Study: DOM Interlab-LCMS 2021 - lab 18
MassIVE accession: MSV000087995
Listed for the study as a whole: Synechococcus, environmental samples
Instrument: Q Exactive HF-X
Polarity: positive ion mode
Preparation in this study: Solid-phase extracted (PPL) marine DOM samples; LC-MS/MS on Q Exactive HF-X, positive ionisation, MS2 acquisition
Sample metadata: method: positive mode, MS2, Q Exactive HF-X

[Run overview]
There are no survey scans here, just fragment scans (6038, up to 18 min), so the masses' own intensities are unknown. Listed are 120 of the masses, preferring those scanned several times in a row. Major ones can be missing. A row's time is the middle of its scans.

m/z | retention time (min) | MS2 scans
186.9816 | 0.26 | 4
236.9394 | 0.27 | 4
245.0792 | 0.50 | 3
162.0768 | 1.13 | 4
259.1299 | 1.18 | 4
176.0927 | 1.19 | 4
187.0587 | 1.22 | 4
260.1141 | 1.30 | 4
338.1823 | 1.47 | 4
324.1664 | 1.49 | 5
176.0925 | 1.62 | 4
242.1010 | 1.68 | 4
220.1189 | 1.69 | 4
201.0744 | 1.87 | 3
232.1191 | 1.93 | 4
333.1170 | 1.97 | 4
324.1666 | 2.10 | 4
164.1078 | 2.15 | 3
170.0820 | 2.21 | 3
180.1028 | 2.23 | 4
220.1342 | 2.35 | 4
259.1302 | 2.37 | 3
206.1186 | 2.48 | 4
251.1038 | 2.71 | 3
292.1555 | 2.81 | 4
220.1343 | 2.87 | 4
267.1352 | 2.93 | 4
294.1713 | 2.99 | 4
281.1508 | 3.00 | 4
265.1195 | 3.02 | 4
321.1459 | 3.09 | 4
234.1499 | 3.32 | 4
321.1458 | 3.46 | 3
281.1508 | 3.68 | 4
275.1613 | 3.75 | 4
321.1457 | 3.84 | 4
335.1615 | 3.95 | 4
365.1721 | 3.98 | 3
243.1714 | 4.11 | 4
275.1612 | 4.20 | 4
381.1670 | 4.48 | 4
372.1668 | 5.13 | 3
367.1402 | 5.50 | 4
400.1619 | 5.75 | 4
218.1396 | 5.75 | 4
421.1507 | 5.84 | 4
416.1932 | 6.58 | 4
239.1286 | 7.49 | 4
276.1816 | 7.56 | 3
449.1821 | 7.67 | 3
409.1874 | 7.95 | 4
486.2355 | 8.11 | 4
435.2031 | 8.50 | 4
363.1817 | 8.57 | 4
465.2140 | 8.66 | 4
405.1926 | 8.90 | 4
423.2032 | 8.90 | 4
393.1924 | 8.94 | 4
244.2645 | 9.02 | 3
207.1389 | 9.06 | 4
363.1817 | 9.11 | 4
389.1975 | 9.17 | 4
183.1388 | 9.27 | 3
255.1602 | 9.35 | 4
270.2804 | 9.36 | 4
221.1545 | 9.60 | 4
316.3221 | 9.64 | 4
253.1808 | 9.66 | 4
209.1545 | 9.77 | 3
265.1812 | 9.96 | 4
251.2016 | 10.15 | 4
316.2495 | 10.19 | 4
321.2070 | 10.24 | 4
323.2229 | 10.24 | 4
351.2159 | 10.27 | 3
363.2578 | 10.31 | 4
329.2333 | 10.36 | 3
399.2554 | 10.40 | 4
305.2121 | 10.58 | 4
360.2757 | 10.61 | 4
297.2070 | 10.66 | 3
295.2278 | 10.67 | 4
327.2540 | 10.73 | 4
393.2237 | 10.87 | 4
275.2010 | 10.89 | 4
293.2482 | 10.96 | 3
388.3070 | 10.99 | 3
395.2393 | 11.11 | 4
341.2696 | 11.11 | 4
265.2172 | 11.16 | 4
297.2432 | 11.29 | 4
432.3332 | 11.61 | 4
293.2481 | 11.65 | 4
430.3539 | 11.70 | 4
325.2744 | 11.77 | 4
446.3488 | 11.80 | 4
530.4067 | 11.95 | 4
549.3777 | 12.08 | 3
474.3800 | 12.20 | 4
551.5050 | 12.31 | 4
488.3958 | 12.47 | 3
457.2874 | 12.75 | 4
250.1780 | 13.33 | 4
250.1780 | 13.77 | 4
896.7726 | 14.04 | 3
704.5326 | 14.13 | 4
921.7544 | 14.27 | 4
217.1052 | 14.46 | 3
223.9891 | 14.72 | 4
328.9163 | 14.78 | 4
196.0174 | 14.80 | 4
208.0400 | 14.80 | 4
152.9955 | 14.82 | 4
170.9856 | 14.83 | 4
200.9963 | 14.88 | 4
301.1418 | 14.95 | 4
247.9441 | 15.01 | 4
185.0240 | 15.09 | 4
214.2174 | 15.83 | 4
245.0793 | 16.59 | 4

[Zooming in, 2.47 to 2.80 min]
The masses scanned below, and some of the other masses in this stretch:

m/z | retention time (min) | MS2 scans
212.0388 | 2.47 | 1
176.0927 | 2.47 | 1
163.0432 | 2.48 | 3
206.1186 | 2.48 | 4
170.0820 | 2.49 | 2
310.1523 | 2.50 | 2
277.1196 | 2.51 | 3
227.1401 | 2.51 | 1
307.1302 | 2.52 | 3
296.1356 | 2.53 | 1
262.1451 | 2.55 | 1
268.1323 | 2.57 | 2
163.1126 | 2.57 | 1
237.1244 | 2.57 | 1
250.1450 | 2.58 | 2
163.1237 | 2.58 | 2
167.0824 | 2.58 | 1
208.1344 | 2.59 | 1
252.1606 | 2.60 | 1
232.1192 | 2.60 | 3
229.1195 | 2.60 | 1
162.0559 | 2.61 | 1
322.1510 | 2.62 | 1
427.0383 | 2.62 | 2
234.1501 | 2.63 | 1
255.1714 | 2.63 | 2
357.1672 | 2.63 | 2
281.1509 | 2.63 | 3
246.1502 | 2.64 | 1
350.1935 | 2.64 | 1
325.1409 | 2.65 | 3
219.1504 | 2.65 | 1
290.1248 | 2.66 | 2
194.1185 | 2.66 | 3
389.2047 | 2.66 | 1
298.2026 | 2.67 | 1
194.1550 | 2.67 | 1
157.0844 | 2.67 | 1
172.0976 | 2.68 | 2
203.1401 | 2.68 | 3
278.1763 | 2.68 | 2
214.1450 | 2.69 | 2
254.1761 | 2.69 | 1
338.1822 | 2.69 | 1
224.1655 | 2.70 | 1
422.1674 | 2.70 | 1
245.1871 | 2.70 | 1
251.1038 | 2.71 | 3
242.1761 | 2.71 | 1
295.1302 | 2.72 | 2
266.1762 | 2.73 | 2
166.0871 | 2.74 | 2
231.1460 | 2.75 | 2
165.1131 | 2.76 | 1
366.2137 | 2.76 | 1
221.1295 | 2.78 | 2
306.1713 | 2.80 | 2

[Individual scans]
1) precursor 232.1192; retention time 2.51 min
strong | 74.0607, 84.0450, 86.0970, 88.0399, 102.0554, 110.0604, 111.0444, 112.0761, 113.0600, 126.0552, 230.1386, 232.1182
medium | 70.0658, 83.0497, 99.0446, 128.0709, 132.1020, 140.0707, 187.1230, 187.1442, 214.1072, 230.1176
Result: Ion C10H18NO5+, likely [M+H]+ of C10H17NO5; structure open.
Peaks:
232.1182 C10H18NO5+ (precursor)
214.1072 C10H16NO4+
140.0707 C7H10NO2+
132.1020 C6H14NO2+
128.0709 C6H10NO2+
126.0552 C6H8NO2+
113.0600 C6H9O2+
112.0761 C6H10NO+
111.0444 C6H7O2+
110.0604 C6H8NO+
102.0554 C4H8NO2+
99.0446 C5H7O2+
88.0399 C3H6NO2+
86.0970 C5H12N+
84.0450 C4H6NO+
83.0497 C5H7O+
74.0607 C3H8NO+
70.0658 C4H8N+

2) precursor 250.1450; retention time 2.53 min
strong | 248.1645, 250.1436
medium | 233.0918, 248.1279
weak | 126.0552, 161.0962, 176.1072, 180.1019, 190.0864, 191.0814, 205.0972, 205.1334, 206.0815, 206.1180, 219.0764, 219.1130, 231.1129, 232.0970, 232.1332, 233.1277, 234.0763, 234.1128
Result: Ion formula probably C14H20NO3+.

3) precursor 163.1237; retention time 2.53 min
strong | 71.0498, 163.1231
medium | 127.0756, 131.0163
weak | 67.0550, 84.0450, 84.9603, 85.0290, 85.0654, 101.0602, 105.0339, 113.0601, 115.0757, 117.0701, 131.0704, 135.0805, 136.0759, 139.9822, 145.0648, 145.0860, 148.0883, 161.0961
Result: Ion formula probably C10H15N2+. The call may need more than this one scan.

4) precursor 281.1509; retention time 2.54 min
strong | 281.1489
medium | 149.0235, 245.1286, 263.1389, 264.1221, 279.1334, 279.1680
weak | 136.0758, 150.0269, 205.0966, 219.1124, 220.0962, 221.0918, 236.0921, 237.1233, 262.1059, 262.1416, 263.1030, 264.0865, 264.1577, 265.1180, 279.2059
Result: Ion formula C14H21N2O4+; adduct and structure open.
Peaks:
281.1489 C14H21N2O4+ (precursor)
265.1180 C13H17N2O4+
264.1221 C14H18NO4+
263.1389 C14H19N2O3+
245.1286 C14H17N2O2+
237.1233 C12H17N2O3+
236.0921 C12H14NO4+
221.0918 C11H13N2O3+
220.0962 C12H14NO3+
219.1124 C12H15N2O2+
205.0966 C11H13N2O2+
149.0235 C8H5O3+
136.0758 C8H10NO+

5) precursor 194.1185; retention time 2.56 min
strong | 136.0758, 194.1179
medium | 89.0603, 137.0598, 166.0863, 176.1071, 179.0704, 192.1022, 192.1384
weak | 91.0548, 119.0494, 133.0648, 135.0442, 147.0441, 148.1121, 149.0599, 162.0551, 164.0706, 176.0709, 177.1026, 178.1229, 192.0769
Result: Ion C11H16NO2+, likely [M+H]+ of C11H15NO2; structure open.
Peaks:
194.1179 C11H16NO2+ (precursor)
176.1071 C11H14NO+
166.0863 C9H12NO2+
164.0706 C9H10NO2+
149.0599 C9H9O2+
148.1121 C10H14N+
137.0598 C8H9O2+
136.0758 C8H10NO+
135.0442 C8H7O2+
133.0648 C9H9O+
119.0494 C8H7O+
91.0548 C7H7+

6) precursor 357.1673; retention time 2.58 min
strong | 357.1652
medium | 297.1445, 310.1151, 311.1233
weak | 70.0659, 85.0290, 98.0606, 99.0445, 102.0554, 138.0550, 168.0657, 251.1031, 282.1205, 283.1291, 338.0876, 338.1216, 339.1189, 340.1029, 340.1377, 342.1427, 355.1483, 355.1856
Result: Precursor loses C2H4O2 to 297.1445. Formula candidates: C16H25N2O7+, score 0.70. Top candidate: [M+H]+ of C16H24N2O7. Assuming C16H25N2O7+: peaks explained: 311.1233 C14H19N2O6+, 297.1445 C14H21N2O5+, 283.1291 C13H19N2O5+, 251.1031 C12H15N2O4+, 168.0657 C8H10NO3+, 138.0550 C7H8NO2+, 102.0554 C4H8NO2+, 99.0445 C5H7O2+, 98.0606 C5H8NO+, 85.0290 C4H5O2+, 70.0659 C4H8N+.

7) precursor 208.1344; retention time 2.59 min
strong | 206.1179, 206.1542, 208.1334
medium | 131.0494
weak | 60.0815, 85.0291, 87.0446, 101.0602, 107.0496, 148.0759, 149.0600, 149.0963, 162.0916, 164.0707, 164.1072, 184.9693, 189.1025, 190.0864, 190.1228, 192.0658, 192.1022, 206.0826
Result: Ion formula C12H18NO2+; adduct and structure open.

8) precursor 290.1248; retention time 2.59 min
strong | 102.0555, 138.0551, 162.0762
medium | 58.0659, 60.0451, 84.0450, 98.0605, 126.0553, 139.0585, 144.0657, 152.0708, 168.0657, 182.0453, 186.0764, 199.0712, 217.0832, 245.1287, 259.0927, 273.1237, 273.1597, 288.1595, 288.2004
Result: Ion C12H20NO7+, likely [M+H]+ of C12H19NO7; structure open.
Peaks:
186.0764 C8H12NO4+
168.0657 C8H10NO3+
162.0762 C6H12NO4+
152.0708 C8H10NO2+
144.0657 C6H10NO3+
138.0551 C7H8NO2+
126.0553 C6H8NO2+
102.0555 C4H8NO2+
98.0605 C5H8NO+
84.0450 C4H6NO+
60.0451 C2H6NO+
58.0659 C3H8N+

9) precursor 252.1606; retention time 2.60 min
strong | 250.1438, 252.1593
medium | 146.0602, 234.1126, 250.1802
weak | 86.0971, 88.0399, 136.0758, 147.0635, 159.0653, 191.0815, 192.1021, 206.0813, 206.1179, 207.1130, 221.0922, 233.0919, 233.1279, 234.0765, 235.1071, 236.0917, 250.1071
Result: Ion C14H22NO3+, likely [M+H]+ of C14H21NO3; structure open.

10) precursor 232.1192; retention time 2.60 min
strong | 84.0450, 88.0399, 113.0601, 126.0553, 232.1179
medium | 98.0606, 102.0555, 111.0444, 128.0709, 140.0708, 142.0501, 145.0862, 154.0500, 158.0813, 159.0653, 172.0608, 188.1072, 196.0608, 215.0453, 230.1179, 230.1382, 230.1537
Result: Ion C10H18NO5+, likely [M+H]+ of C10H17NO5; structure open.
Peaks:
232.1179 C10H18NO5+ (precursor)
172.0608 C7H10NO4+
159.0653 C7H11O4+
158.0813 C7H12NO3+
154.0500 C7H8NO3+
145.0862 C7H13O3+
142.0501 C6H8NO3+
140.0708 C7H10NO2+
128.0709 C6H10NO2+
126.0553 C6H8NO2+
113.0601 C6H9O2+
111.0444 C6H7O2+
102.0555 C4H8NO2+
98.0606 C5H8NO+
88.0399 C3H6NO2+
84.0450 C4H6NO+

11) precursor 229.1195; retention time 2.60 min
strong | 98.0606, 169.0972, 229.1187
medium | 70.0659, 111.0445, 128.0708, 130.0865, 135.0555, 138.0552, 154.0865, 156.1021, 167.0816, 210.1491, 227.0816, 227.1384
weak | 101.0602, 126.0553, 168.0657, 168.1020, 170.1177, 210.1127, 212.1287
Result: Ion C10H17N2O4+, likely [M+H]+ of C10H16N2O4; structure open.
Peaks:
229.1187 C10H17N2O4+ (precursor)
170.1177 C9H16NO2+
169.0972 C8H13N2O2+
168.1020 C9H14NO2+
168.0657 C8H10NO3+
167.0816 C8H11N2O2+
156.1021 C8H14NO2+
154.0865 C8H12NO2+
138.0552 C7H8NO2+
135.0555 C7H7N2O+
130.0865 C6H12NO2+
128.0708 C6H10NO2+
126.0553 C6H8NO2+
111.0445 C6H7O2+
101.0602 C5H9O2+
98.0606 C5H8NO+
70.0659 C4H8N+

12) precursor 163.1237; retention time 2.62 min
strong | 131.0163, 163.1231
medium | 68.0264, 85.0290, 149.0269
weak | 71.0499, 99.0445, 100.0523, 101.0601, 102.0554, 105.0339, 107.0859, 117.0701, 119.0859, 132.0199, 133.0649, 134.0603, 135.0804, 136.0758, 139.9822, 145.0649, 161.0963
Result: No annotation.

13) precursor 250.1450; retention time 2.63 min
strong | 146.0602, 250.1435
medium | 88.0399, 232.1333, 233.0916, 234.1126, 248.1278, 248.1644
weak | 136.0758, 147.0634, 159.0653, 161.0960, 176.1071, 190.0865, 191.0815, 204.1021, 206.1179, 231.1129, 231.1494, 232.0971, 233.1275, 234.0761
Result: Ion formula C14H20NO3+; adduct and structure open.
Peaks:
250.1435 C14H20NO3+ (precursor)
234.1126 C13H16NO3+
232.1333 C14H18NO2+
161.0960 C11H13O+
146.0602 C9H8NO+
88.0399 C3H6NO2+

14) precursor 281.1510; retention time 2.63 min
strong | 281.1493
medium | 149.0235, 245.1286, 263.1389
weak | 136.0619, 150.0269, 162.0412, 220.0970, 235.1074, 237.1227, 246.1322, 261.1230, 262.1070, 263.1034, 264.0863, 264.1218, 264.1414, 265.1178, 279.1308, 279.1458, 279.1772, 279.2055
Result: Ion formula probably C14H21N2O4+.
Peaks:
281.1493 C14H21N2O4+ (precursor)
265.1178 C13H17N2O4+
263.1389 C14H19N2O3+
245.1286 C14H17N2O2+
237.1227 C12H17N2O3+
235.1074 C12H15N2O3+
220.0970 C12H14NO3+
149.0235 C8H5O3+

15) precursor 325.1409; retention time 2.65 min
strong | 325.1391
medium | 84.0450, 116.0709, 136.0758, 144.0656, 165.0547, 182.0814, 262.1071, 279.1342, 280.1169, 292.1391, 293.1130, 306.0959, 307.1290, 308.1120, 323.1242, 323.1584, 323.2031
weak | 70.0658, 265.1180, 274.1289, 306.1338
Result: Ion C15H21N2O6+, likely [M+H]+ of C15H20N2O6; structure open.
Peaks:
325.1391 C15H21N2O6+ (precursor)
308.1120 C15H18NO6+
307.1290 C15H19N2O5+
293.1130 C14H17N2O5+
280.1169 C14H18NO5+
279.1342 C14H19N2O4+
265.1180 C13H17N2O4+
262.1071 C14H16NO4+
182.0814 C9H12NO3+
165.0547 C9H9O3+
144.0656 C6H10NO3+
136.0758 C8H10NO+
116.0709 C5H10NO2+
84.0450 C4H6NO+
70.0658 C4H8N+

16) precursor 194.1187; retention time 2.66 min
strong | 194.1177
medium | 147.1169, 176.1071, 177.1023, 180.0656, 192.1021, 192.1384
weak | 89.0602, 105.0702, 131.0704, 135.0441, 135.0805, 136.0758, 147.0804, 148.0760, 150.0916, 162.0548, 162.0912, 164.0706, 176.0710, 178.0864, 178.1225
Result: Ion formula probably C11H16NO2+.

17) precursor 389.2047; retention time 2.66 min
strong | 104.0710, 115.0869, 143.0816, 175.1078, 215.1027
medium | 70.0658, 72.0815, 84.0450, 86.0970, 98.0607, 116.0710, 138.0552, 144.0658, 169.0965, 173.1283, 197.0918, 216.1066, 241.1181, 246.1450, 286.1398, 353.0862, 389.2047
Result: Ion C16H29N4O7+, likely [M+H]+ of C16H28N4O7; structure open.
Peaks:
389.2047 C16H29N4O7+ (precursor)
286.1398 C12H20N3O5+
246.1450 C10H20N3O4+
241.1181 C11H17N2O4+
215.1027 C9H15N2O4+
197.0918 C9H13N2O3+
175.1078 C7H15N2O3+
173.1283 C8H17N2O2+
144.0658 C6H10NO3+
143.0816 C6H11N2O2+
138.0552 C7H8NO2+
116.0710 C5H10NO2+
115.0869 C5H11N2O+
104.0710 C4H10NO2+
98.0607 C5H8NO+
86.0970 C5H12N+
84.0450 C4H6NO+
72.0815 C4H10N+
70.0658 C4H8N+

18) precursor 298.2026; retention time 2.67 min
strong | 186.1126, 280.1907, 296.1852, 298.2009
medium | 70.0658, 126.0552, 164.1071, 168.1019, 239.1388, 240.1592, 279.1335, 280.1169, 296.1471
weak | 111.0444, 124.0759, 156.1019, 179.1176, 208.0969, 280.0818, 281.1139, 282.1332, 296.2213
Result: Ion C16H28NO4+, likely [M+H]+ of C16H27NO4; structure open.

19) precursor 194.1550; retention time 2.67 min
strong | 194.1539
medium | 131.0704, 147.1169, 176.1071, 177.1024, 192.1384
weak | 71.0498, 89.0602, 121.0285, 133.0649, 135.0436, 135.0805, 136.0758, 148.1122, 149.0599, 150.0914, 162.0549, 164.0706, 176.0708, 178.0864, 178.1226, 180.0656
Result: Ion formula probably C12H20NO+. The call may need more than this one scan.

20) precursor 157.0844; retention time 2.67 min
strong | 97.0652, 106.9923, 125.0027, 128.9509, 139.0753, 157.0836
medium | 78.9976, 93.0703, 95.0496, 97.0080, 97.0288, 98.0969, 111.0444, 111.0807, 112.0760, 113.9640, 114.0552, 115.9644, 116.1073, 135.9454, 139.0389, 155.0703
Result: Small ions: 114.0552 C5H8NO2+, 97.0288 C5H5O2+.

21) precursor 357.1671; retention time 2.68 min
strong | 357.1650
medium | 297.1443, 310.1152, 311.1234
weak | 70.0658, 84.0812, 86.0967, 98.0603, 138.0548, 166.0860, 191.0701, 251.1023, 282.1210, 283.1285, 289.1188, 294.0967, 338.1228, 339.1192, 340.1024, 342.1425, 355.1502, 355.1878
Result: Precursor loses C2H6O to 311.1234, C2H4O2 to 297.1443. Small ions: 86.0967 C5H12N+, 84.0812 C5H10N+, 70.0658 C4H8N+. Often a marker: 84.0812 (lysine or pipecolate immonium), 70.0658 (proline immonium); isomers are possible. Formula candidates: C16H25N2O7+, score 0.23.

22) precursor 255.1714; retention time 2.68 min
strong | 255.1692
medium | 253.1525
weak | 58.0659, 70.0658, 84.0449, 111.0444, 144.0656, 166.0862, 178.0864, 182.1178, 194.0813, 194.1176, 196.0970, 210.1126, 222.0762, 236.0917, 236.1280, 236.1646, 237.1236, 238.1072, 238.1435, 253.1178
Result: Ion formula probably C13H23N2O3+. A better scan would help confirm this.

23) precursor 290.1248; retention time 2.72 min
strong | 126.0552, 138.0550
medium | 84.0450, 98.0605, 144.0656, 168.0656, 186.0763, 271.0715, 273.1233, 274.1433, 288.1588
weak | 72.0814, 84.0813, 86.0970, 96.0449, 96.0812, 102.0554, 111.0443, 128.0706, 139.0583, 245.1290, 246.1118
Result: Ion C12H20NO7+, likely [M+H]+ of C12H19NO7; structure open.
Candidates for C12H19NO7 [M+H]+, with the chance of each:
CC(=O)N(C(=O)C1CC1)C1C(O)OC(CO)C(O)C1O (in silico) (0.11)
C=C(C)C(=O)N(C(C)=O)C1C(O)OC(CO)C(O)C1O (in silico) (0.03)
not listed (0.86)
Peaks:
186.0763 C8H12NO4+
168.0656 C8H10NO3+
144.0656 C6H10NO3+
138.0550 C7H8NO2+
128.0706 C6H10NO2+
126.0552 C6H8NO2+
111.0443 C6H7O2+
102.0554 C4H8NO2+
98.0605 C5H8NO+
96.0812 C6H10N+
96.0449 C5H6NO+
86.0970 C5H12N+
84.0813 C5H10N+
84.0450 C4H6NO+
72.0814 C4H10N+

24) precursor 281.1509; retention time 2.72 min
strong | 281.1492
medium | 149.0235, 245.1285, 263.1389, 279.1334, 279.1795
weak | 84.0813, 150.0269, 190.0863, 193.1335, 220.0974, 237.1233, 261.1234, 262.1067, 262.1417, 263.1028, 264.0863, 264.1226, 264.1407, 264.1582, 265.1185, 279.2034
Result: Ion formula probably C14H21N2O4+.
Peaks:
281.1492 C14H21N2O4+ (precursor)
265.1185 C13H17N2O4+
264.1226 C14H18NO4+
263.1389 C14H19N2O3+
245.1285 C14H17N2O2+
237.1233 C12H17N2O3+
220.0974 C12H14NO3+
193.1335 C11H17N2O+
190.0863 C11H12NO2+
149.0235 C8H5O3+
84.0813 C5H10N+

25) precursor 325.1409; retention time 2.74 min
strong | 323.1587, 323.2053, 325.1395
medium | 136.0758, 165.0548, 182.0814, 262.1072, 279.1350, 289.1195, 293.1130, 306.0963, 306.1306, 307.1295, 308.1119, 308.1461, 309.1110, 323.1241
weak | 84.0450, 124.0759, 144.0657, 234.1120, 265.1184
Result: Ion formula C15H21N2O6+; adduct and structure open.
Peaks:
325.1395 C15H21N2O6+ (precursor)
308.1119 C15H18NO6+
307.1295 C15H19N2O5+
293.1130 C14H17N2O5+
289.1195 C15H17N2O4+
279.1350 C14H19N2O4+
265.1184 C13H17N2O4+
262.1072 C14H16NO4+
234.1120 C13H16NO3+
182.0814 C9H12NO3+
165.0548 C9H9O3+
144.0657 C6H10NO3+
136.0758 C8H10NO+
124.0759 C7H10NO+
84.0450 C4H6NO+

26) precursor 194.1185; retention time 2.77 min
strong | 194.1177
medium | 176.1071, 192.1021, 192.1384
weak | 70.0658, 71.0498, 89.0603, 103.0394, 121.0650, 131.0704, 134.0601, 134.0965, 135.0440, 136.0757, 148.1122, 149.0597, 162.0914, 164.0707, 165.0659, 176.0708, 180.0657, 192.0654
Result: Ion C11H16NO2+, likely [M+H]+ of C11H15NO2; structure open.
Peaks:
194.1177 C11H16NO2+ (precursor)
176.1071 C11H14NO+
164.0707 C9H10NO2+
162.0914 C10H12NO+
149.0597 C9H9O2+
148.1122 C10H14N+
136.0757 C8H10NO+
135.0440 C8H7O2+
134.0965 C9H12N+
134.0601 C8H8NO+
121.0650 C8H9O+
71.0498 C4H7O+
70.0658 C4H8N+

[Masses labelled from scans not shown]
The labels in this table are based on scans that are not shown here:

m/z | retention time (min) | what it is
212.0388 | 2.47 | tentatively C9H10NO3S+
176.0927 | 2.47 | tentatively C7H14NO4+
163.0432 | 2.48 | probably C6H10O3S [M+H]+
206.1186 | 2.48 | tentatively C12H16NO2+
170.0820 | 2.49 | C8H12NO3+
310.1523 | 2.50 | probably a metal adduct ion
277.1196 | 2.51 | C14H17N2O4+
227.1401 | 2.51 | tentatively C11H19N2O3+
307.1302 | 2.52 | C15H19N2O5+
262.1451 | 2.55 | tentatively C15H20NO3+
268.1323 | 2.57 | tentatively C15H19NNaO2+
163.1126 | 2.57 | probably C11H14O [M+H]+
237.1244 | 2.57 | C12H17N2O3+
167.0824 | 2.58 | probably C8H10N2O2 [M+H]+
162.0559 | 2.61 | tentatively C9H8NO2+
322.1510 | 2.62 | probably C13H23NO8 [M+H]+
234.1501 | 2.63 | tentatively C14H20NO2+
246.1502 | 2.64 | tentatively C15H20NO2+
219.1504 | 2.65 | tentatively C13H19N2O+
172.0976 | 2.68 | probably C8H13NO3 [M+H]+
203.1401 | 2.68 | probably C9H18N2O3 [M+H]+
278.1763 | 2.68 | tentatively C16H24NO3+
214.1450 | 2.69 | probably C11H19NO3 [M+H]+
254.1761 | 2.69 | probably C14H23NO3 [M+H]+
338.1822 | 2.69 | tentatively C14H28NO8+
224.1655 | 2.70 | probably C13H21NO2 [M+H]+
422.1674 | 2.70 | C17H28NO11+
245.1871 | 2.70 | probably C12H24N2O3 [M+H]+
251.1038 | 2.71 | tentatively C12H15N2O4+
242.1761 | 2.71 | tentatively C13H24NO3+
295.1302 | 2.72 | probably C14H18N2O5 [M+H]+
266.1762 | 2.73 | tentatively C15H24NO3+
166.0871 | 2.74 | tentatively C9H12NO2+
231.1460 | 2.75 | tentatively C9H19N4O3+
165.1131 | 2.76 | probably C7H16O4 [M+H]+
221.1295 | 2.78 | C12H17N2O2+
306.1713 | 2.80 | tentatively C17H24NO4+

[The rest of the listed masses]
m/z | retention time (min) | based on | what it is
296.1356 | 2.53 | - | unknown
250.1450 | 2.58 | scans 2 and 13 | tentatively C14H20NO3+
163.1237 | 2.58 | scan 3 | tentatively C10H15N2+
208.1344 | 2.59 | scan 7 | probably C12H18NO2+
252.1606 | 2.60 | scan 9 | probably C14H21NO3 [M+H]+
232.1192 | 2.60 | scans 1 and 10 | probably C10H17NO5 [M+H]+
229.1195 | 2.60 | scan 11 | probably C10H16N2O4 [M+H]+
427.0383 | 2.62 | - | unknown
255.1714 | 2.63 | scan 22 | tentatively C13H23N2O3+
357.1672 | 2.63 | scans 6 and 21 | unknown
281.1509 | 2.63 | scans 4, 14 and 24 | C14H21N2O4+
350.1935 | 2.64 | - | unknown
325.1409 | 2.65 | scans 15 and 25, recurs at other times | probably C15H20N2O6 [M+H]+ (perhaps background, or a peak's tail)
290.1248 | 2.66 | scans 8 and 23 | probably C12H19NO7 [M+H]+
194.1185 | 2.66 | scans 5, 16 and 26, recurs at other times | probably C11H15NO2 [M+H]+ (perhaps background, or a peak's tail)
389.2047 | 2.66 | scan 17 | probably C16H28N4O7 [M+H]+
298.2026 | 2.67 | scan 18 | probably C16H27NO4 [M+H]+
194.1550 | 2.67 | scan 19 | tentatively C12H20NO+
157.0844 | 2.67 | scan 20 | unknown
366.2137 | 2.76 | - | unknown